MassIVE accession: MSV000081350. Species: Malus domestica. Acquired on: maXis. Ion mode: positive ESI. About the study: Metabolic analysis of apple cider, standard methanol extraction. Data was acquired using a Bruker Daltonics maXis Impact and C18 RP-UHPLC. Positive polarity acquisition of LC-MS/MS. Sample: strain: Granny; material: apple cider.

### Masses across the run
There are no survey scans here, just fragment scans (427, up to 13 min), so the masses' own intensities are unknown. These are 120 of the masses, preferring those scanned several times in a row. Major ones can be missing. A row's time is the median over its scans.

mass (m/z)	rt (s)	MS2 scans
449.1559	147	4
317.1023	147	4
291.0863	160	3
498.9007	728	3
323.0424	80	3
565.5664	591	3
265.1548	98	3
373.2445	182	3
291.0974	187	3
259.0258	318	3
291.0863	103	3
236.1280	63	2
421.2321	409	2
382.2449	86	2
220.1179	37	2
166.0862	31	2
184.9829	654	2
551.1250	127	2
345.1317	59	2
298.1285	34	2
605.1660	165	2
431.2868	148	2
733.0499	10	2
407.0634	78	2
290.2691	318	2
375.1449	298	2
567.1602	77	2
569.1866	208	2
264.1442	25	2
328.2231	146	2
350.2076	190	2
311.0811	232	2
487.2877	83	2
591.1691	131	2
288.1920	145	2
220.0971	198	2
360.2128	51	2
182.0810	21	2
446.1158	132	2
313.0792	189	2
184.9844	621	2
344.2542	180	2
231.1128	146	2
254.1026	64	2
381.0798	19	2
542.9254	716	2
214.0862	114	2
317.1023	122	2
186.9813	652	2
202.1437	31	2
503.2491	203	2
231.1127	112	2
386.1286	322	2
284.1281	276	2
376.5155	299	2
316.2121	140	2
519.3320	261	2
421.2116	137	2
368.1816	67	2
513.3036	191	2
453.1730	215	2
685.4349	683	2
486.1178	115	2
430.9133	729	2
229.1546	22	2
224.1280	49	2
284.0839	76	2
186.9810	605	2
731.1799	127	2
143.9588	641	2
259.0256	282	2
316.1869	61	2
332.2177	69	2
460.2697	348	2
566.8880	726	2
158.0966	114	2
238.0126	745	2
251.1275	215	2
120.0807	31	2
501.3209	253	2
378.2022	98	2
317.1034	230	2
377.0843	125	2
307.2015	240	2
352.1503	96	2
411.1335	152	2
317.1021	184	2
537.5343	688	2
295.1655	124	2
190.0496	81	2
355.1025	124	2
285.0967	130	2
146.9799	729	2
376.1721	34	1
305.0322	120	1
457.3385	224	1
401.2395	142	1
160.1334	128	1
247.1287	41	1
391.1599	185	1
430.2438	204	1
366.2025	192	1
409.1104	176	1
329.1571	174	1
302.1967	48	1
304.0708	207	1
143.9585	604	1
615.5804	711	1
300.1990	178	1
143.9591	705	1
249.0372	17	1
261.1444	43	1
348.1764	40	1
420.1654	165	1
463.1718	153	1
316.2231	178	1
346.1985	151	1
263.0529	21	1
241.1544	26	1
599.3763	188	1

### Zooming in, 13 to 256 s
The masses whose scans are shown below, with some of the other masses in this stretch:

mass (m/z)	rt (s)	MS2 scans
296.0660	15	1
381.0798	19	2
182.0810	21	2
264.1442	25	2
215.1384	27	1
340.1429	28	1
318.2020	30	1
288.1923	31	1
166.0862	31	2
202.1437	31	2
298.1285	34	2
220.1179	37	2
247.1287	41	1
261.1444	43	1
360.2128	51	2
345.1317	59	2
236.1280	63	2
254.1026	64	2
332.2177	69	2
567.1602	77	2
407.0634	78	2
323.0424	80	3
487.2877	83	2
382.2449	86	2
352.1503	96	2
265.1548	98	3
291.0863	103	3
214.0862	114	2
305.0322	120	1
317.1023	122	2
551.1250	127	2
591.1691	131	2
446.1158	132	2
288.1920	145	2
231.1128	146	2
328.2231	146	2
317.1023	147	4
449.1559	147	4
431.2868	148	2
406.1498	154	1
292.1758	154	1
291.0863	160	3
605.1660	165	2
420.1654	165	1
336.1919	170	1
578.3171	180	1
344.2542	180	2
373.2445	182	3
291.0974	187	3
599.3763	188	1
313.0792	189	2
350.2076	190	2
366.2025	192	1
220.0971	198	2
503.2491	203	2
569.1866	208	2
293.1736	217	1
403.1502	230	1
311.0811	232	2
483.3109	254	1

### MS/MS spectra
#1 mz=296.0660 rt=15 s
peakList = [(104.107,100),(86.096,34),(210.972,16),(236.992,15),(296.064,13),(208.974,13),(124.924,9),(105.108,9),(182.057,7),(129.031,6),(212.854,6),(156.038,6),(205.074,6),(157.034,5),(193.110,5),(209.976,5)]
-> [M+K]+ of C8H20NO6P, probably Glycero-3-phosphocholine, C[N+](C)(C)CCOP(=O)([O-])OCC(O)CO. A better scan would help confirm this. Confidence 0.81.
Chance of each structure for C8H20NO6P [M+K]+:
- Glycero-3-phosphocholine, C[N+](C)(C)CCOP(=O)([O-])OCC(O)CO, p=0.81
- none of these, p=0.19
Peak assignments:
- 86.096: C5H12N+
- 104.107: C5H14NO+ choline
- 236.992: C5H11KO6P+ from *CCOP(=O)([O-])OCC(O)CO
- 296.064: precursor

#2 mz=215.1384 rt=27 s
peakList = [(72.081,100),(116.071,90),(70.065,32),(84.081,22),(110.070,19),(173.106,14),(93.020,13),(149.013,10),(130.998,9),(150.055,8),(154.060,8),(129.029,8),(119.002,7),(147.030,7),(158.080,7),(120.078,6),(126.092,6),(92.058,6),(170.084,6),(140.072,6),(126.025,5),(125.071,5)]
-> Fragments with one fitting formula: 158.080 C7H12NO3+, 125.071 C6H9N2O+, 116.071 C5H10NO2+, 84.081 C5H10N+, 70.065 C4H8N+. Possible markers: 84.081 (lysine or pipecolate immonium), 70.065 (proline immonium).

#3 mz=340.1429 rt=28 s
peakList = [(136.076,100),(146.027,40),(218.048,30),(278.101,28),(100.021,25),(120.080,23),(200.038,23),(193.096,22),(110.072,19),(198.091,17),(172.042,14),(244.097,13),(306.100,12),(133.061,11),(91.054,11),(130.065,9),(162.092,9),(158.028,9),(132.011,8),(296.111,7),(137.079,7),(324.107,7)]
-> Fragments with one fitting formula: 136.076 C8H10NO+, 130.065 C9H8N+, 120.080 C8H10N+, 110.072 C5H8N3+, 91.054 C7H7+. Possible markers: 136.076 (tyrosine immonium), 120.080 (phenylalanine immonium), 110.072 (histidine immonium).

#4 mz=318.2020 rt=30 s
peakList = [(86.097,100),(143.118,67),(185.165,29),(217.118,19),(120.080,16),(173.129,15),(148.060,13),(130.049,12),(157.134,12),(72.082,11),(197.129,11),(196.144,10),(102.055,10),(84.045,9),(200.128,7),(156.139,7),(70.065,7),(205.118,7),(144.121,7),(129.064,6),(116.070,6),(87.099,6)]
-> Likely formula C14H27N3O5 ([M+H]+, ion C14H28N3O5+). A better scan would help confirm this. Confidence 0.73.
Chance of each structure for C14H27N3O5 [M+H]+:
- Leu-Val-Ser, CC(C)CC(N)C(=O)NC(C(=O)NC(CO)C(=O)O)C(C)C, p=0.16
- Leu-Ser-Val, CC(C)CC(N)C(=O)NC(CO)C(=O)NC(C(=O)O)C(C)C, p=0.07
- Ser-Leu-Val, CC(C)CC(NC(=O)C(N)CO)C(=O)NC(C(=O)O)C(C)C, p=0.04
- Val-Leu-Ser, CC(C)CC(NC(=O)C(N)C(C)C)C(=O)NC(CO)C(=O)O, p=0.04
- Ile-Val-Ser, CCC(C)C(N)C(=O)NC(C(=O)NC(CO)C(=O)O)C(C)C, p=0.04
- none of these, p=0.65
Peak assignments:
- 70.065: C4H8N+
- 72.082: C4H10N+
- 84.045: C4H6NO+
- 86.097: C5H12N+
- 102.055: C4H8NO2+
- 116.070: C5H10NO2+
- 120.080: C8H10N+
- 130.049: C5H8NO3+
- 143.118: C7H15N2O+
- 148.060: C5H10NO4+
- 156.139: C9H18NO+
- 157.134: C8H17N2O+
- 173.129: C8H17N2O2+
- 185.165: C10H21N2O+
- 196.144: C10H18N3O+
- 197.129: C10H17N2O2+
- 200.128: C10H18NO3+
- 205.118: C8H17N2O4+
- 217.118: C9H17N2O4+

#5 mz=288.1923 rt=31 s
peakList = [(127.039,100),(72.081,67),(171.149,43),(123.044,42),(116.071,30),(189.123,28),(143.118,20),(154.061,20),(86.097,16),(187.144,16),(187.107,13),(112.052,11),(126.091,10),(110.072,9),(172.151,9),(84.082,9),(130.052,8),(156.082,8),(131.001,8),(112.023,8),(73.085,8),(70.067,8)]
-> Fragments with one fitting formula: 171.149 C9H19N2O+, 143.118 C7H15N2O+, 127.039 C6H7O3+, 123.044 C7H7O2+, 116.071 C5H10NO2+, 110.072 C5H8N3+, 86.097 C5H12N+, 72.081 C4H10N+. Possible markers: 86.097 (leucine or isoleucine immonium).

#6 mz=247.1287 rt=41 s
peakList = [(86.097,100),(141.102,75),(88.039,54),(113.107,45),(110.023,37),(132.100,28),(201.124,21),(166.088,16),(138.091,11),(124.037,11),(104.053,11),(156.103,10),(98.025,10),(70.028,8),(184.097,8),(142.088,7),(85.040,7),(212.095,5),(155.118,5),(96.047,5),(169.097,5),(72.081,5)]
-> [M+H]+ of C10H18N2O5; a weak lead is aspartylleucine, CC(C)CC(NC(=O)C(N)CC(=O)O)C(=O)O or something close to it. Confidence 0.63.
Peak assignments:
- 70.028: C3H4NO+
- 72.081: C4H10N+
- 85.040: C3H5N2O+
- 86.097: C5H12N+
- 88.039: C3H6NO2+
- 110.023: C5H4NO2+
- 113.107: C6H13N2+
- 138.091: C8H12NO+
- 141.102: C7H13N2O+
- 155.118: C8H15N2O+ loss of C2H4O4
- 169.097: C8H13N2O2+ loss of C2H6O3
- 184.097: C9H14NO3+ loss of CH5NO2
- 201.124: C9H17N2O3+ loss of CH2O2

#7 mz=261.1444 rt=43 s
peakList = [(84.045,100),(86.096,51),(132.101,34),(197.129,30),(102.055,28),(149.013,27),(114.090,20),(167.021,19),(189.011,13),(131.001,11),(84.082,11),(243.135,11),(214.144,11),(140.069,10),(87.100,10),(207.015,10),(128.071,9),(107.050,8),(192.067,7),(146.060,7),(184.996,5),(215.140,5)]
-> Likely formula C11H20N2O5 ([M+H]+, ion C11H21N2O5+). A better scan would help confirm this. Confidence 0.76.
Chance of each structure for C11H20N2O5 [M+H]+:
- Glu-Leu, CC(C)CC(NC(=O)C(N)CCC(=O)O)C(=O)O, p=0.09
- gamma-Glu-Ile, CCC(C)C(NC(=O)CCC(N)C(=O)O)C(=O)O, p=0.08
- 2-[[(4S)-4-amino-4-carboxybutanoyl]amino]hexanoic acid, CCCCC(NC(=O)CCC(N)C(=O)O)C(=O)O, p=0.04
- gamma-Glutamylleucine, CC(C)CC(NC(=O)CCC(N)C(=O)O)C(=O)O, p=0.03
- none of these, p=0.76
Peak assignments:
- 84.045: C4H6NO+
- 86.096: C5H12N+
- 102.055: C4H8NO2+
- 128.071: C6H10NO2+
- 132.101: C6H14NO2+
- 146.060: C9H8NO+
- 197.129: C10H17N2O2+ loss of CH2O2 + H2O
- 215.140: C10H19N2O3+ loss of CH2O2

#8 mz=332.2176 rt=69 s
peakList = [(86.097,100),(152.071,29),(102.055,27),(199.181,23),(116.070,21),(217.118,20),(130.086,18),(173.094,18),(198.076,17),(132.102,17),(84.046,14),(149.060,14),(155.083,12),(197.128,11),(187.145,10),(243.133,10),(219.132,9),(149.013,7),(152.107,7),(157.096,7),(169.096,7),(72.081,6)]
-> Tentative composition C15H30N3O5+. Confidence 0.78.
Peak assignments:
- 72.081: C4H10N+
- 86.097: C5H12N+
- 102.055: C4H8NO2+
- 116.070: C5H10NO2+
- 130.086: C6H12NO2+
- 132.102: C6H14NO2+
- 149.060: C9H9O2+
- 152.071: C8H10NO2+
- 152.107: C9H14NO+
- 157.096: C7H13N2O2+
- 173.094: C10H11N3+•
- 197.128: C10H17N2O2+
- 199.181: C11H23N2O+
- 217.118: C9H17N2O4+
- 243.133: C11H19N2O4+ loss of C4H11NO

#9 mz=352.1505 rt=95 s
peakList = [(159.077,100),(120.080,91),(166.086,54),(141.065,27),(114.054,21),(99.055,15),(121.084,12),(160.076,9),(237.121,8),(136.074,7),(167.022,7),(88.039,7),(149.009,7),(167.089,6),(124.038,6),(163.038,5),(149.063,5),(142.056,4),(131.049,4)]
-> Likely Asp-Ala-Phe, CC(NC(=O)C(N)CC(=O)O)C(=O)NC(Cc1ccccc1)C(=O)O or a close isomer (C16H21N3O6, [M+H]+). Confidence 0.74.
Peak assignments:
- 88.039: C3H6NO2+
- 99.055: C4H7N2O+
- 114.054: C5H8NO2+
- 120.080: C8H10N+
- 131.049: C9H7O+
- 141.065: C6H9N2O2+
- 149.009: C4H5O6+
- 159.077: C6H11N2O3+
- 160.076: C10H10NO+
- 166.086: C9H12NO2+

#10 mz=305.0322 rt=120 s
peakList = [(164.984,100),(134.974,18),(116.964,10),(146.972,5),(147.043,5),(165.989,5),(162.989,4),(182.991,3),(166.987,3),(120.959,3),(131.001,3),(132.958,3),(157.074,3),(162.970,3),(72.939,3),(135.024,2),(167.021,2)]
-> Likely inorganic or metal-containing ion. Confidence 0.80.

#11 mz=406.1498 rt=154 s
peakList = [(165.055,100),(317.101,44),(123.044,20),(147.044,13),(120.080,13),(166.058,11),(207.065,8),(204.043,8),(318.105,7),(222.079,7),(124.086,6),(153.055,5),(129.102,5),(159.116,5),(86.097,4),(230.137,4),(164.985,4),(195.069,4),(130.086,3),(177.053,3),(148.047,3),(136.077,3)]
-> Tentative composition C20H24NO8+. Confidence 0.81.
Peak assignments:
- 123.044: C7H7O2+
- 147.044: C9H7O2+
- 153.055: C8H9O3+
- 159.116: C12H15+
- 165.055: C9H9O3+
- 207.065: C11H11O4+
- 317.101: C17H17O6+ loss of C3H7NO2

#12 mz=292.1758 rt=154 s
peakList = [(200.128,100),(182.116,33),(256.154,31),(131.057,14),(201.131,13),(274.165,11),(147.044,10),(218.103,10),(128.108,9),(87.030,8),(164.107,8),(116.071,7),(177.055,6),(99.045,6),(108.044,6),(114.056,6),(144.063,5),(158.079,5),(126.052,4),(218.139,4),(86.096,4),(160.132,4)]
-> Likely formula C13H25NO6 ([M+H]+, ion C13H26NO6+). Confidence 0.72.
Peak assignments:
- 86.096: C5H12N+
- 99.045: C5H7O2+
- 108.044: C6H6NO+
- 114.056: C5H8NO2+
- 116.071: C5H10NO2+
- 128.108: C7H14NO+
- 147.044: C9H7O2+
- 164.107: C10H14NO+
- 182.116: C10H16NO2+
- 200.128: C10H18NO3+ loss of C3H8O3
- 218.103: C9H16NO5+ loss of C4H10O
- 218.139: C10H20NO4+ loss of C3H6O2
- 256.154: C13H22NO4+ loss of 2 H2O
- 274.165: C13H24NO5+ loss of H2O

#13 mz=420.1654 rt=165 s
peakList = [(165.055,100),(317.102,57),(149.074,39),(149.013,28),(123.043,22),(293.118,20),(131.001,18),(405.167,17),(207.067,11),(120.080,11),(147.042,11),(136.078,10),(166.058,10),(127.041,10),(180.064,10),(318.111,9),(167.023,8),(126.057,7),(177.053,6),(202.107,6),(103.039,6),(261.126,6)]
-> Tentative composition C21H26NO8+. A better scan would help confirm this. Confidence 0.89.
Peak assignments:
- 103.039: C4H7O3+
- 123.043: C7H7O2+
- 165.055: C9H9O3+
- 180.064: C9H10NO3+
- 202.107: C9H16NO4+
- 207.067: C14H9NO+•
- 317.102: C17H17O6+
- 318.111: C20H16NO3+

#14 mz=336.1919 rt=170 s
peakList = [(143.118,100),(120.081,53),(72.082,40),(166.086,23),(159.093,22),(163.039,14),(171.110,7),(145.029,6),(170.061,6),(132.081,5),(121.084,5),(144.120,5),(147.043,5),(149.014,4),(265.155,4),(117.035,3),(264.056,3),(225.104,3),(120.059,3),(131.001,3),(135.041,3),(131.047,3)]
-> [M+H]+ of C17H25N3O4; a weak lead is Ala-Val-Phe, CC(N)C(=O)NC(C(=O)NC(Cc1ccccc1)C(=O)O)C(C)C or something close to it. Confidence 0.52.
Chance of each structure for C17H25N3O4 [M+H]+:
- Ala-Val-Phe, CC(N)C(=O)NC(C(=O)NC(Cc1ccccc1)C(=O)O)C(C)C, p=0.24
- Val-Ala-Phe, CC(NC(=O)C(N)C(C)C)C(=O)NC(Cc1ccccc1)C(=O)O, p=0.07
- none of these, p=0.69
Peak assignments:
- 120.081: C8H10N+
- 132.081: C9H10N+
- 143.118: C7H15N2O+
- 147.043: C9H7O2+
- 163.039: C9H7O3+
- 166.086: C9H12NO2+

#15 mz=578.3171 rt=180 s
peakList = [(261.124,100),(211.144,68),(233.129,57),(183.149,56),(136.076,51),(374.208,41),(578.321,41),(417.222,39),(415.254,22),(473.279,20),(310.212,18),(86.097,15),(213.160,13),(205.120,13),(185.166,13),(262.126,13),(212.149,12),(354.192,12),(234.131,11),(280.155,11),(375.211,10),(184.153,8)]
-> Likely formula C28H43N5O8 ([M+H]+, ion C28H44N5O8+). Confidence 0.85.
Peak assignments:
- 136.076: C8H10NO+
- 183.149: C10H19N2O+
- 211.144: C11H19N2O2+
- 213.160: C11H21N2O2+
- 233.129: C13H17N2O2+
- 261.124: C14H17N2O3+
- 280.155: C16H18N5+
- 310.212: C16H28N3O3+
- 354.192: C19H24N5O2+
- 374.208: C22H30O5+•
- 415.254: C19H35N4O6+
- 417.222: C19H33N2O8+
- 578.321: precursor

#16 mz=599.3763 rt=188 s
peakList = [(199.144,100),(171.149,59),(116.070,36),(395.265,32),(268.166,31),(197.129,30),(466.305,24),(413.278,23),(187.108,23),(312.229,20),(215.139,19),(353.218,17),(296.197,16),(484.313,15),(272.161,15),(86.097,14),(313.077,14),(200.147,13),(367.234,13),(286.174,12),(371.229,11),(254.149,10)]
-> Fragments with one fitting formula: 171.149 C9H19N2O+, 116.070 C5H10NO2+. Formula candidates: C28H51N6O8+ 0.25.

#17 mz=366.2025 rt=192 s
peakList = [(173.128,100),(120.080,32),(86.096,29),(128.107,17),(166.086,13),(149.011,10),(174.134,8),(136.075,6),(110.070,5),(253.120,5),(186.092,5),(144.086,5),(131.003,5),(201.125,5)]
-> [M+H]+ of C18H27N3O5; a weak lead is Ser-Leu-Phe, CC(C)CC(NC(=O)C(N)CO)C(=O)NC(Cc1ccccc1)C(=O)O or something close to it. Confidence 0.53.
Chance of each structure for C18H27N3O5 [M+H]+:
- Ser-Leu-Phe, CC(C)CC(NC(=O)C(N)CO)C(=O)NC(Cc1ccccc1)C(=O)O, p=0.26
- Ser-Ile-Phe, CCC(C)C(NC(=O)C(N)CO)C(=O)NC(Cc1ccccc1)C(=O)O, p=0.07
- none of these, p=0.67
Peak assignments:
- 86.096: C5H12N+
- 110.070: C5H8N3+
- 120.080: C8H10N+
- 128.107: C7H14NO+
- 136.075: C8H10NO+
- 166.086: C9H12NO2+
- 173.128: C8H17N2O2+
- 186.092: C12H12NO+

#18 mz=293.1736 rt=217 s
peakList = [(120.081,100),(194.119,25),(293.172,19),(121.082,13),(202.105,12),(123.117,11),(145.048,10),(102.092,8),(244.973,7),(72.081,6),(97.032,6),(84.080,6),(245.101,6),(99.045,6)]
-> Fragments with one fitting formula: 123.117 C9H15+, 120.081 C8H10N+, 72.081 C4H10N+. Possible markers: 120.081 (phenylalanine immonium).

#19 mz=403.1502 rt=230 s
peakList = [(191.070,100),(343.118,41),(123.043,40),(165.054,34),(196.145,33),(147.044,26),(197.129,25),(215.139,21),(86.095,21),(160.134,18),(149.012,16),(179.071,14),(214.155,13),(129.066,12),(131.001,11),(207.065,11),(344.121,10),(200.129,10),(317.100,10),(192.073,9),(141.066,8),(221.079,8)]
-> Fragments with one fitting formula: 141.066 C6H9N2O2+, 129.066 C5H9N2O2+.

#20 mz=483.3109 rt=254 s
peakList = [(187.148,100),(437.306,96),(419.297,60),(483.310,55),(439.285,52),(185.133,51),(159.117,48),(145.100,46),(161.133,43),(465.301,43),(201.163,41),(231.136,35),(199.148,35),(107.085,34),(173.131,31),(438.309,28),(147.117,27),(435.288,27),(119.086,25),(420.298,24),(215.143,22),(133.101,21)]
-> Ion formula C30H43O5+; adduct and structure open.

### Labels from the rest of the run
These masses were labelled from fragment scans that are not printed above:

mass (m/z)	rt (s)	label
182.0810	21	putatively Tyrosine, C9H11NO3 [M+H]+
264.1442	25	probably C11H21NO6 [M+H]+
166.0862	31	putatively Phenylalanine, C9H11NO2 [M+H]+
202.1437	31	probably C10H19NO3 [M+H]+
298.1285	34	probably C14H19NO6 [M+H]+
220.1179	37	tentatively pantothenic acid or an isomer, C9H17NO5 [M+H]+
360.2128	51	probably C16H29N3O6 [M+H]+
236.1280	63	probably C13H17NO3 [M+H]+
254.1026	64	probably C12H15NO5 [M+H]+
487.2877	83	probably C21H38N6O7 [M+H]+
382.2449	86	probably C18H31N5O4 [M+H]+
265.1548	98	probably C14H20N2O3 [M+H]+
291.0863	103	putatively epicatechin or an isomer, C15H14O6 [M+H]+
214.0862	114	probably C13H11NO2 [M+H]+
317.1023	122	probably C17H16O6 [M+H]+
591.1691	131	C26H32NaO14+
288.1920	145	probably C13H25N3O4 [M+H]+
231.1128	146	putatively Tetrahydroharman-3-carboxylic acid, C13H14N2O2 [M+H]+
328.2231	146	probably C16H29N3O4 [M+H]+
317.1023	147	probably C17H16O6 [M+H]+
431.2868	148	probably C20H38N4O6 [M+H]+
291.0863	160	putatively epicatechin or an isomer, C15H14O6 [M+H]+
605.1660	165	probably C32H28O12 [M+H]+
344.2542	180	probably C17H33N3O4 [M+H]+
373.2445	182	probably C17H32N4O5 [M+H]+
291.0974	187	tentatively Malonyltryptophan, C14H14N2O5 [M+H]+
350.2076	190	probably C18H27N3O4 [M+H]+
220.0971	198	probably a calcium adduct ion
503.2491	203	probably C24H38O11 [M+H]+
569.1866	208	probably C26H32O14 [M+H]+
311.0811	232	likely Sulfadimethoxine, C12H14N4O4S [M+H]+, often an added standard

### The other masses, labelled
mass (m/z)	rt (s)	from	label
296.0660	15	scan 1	likely Glycero-3-phosphocholine, C8H20NO6P [M+K]+
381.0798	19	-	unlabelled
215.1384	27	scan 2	unlabelled
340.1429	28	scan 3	unlabelled
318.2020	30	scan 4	probably C14H27N3O5 [M+H]+
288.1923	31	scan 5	unlabelled
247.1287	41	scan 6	tentatively aspartylleucine or an isomer, C10H18N2O5 [M+H]+
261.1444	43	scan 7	probably C11H20N2O5 [M+H]+
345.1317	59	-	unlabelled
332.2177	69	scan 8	tentatively C15H30N3O5+
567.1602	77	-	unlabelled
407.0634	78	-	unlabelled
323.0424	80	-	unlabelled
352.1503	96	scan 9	likely Asp-Ala-Phe or an isomer, C16H21N3O6 [M+H]+
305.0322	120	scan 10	probably an inorganic or metal-containing ion
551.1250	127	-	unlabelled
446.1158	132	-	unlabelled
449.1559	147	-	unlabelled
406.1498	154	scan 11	tentatively C20H24NO8+
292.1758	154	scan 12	probably C13H25NO6 [M+H]+
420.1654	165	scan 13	tentatively C21H26NO8+
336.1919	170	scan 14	tentatively Ala-Val-Phe or an isomer, C17H25N3O4 [M+H]+
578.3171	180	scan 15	probably C28H43N5O8 [M+H]+
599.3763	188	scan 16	unlabelled
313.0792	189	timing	probably [M+Na]+ of the molecule that gives 291.0974 (tentatively Malonyltryptophan)
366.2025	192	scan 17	tentatively Ser-Leu-Phe or an isomer, C18H27N3O5 [M+H]+
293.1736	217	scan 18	unlabelled
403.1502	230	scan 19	unlabelled
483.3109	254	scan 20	probably C30H43O5+

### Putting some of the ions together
- At 187 s, 2 masses probably come from one molecule, tentatively Malonyltryptophan (C14H14N2O5): 291.0974 [M+H]+ and 313.0792 [M+Na]+.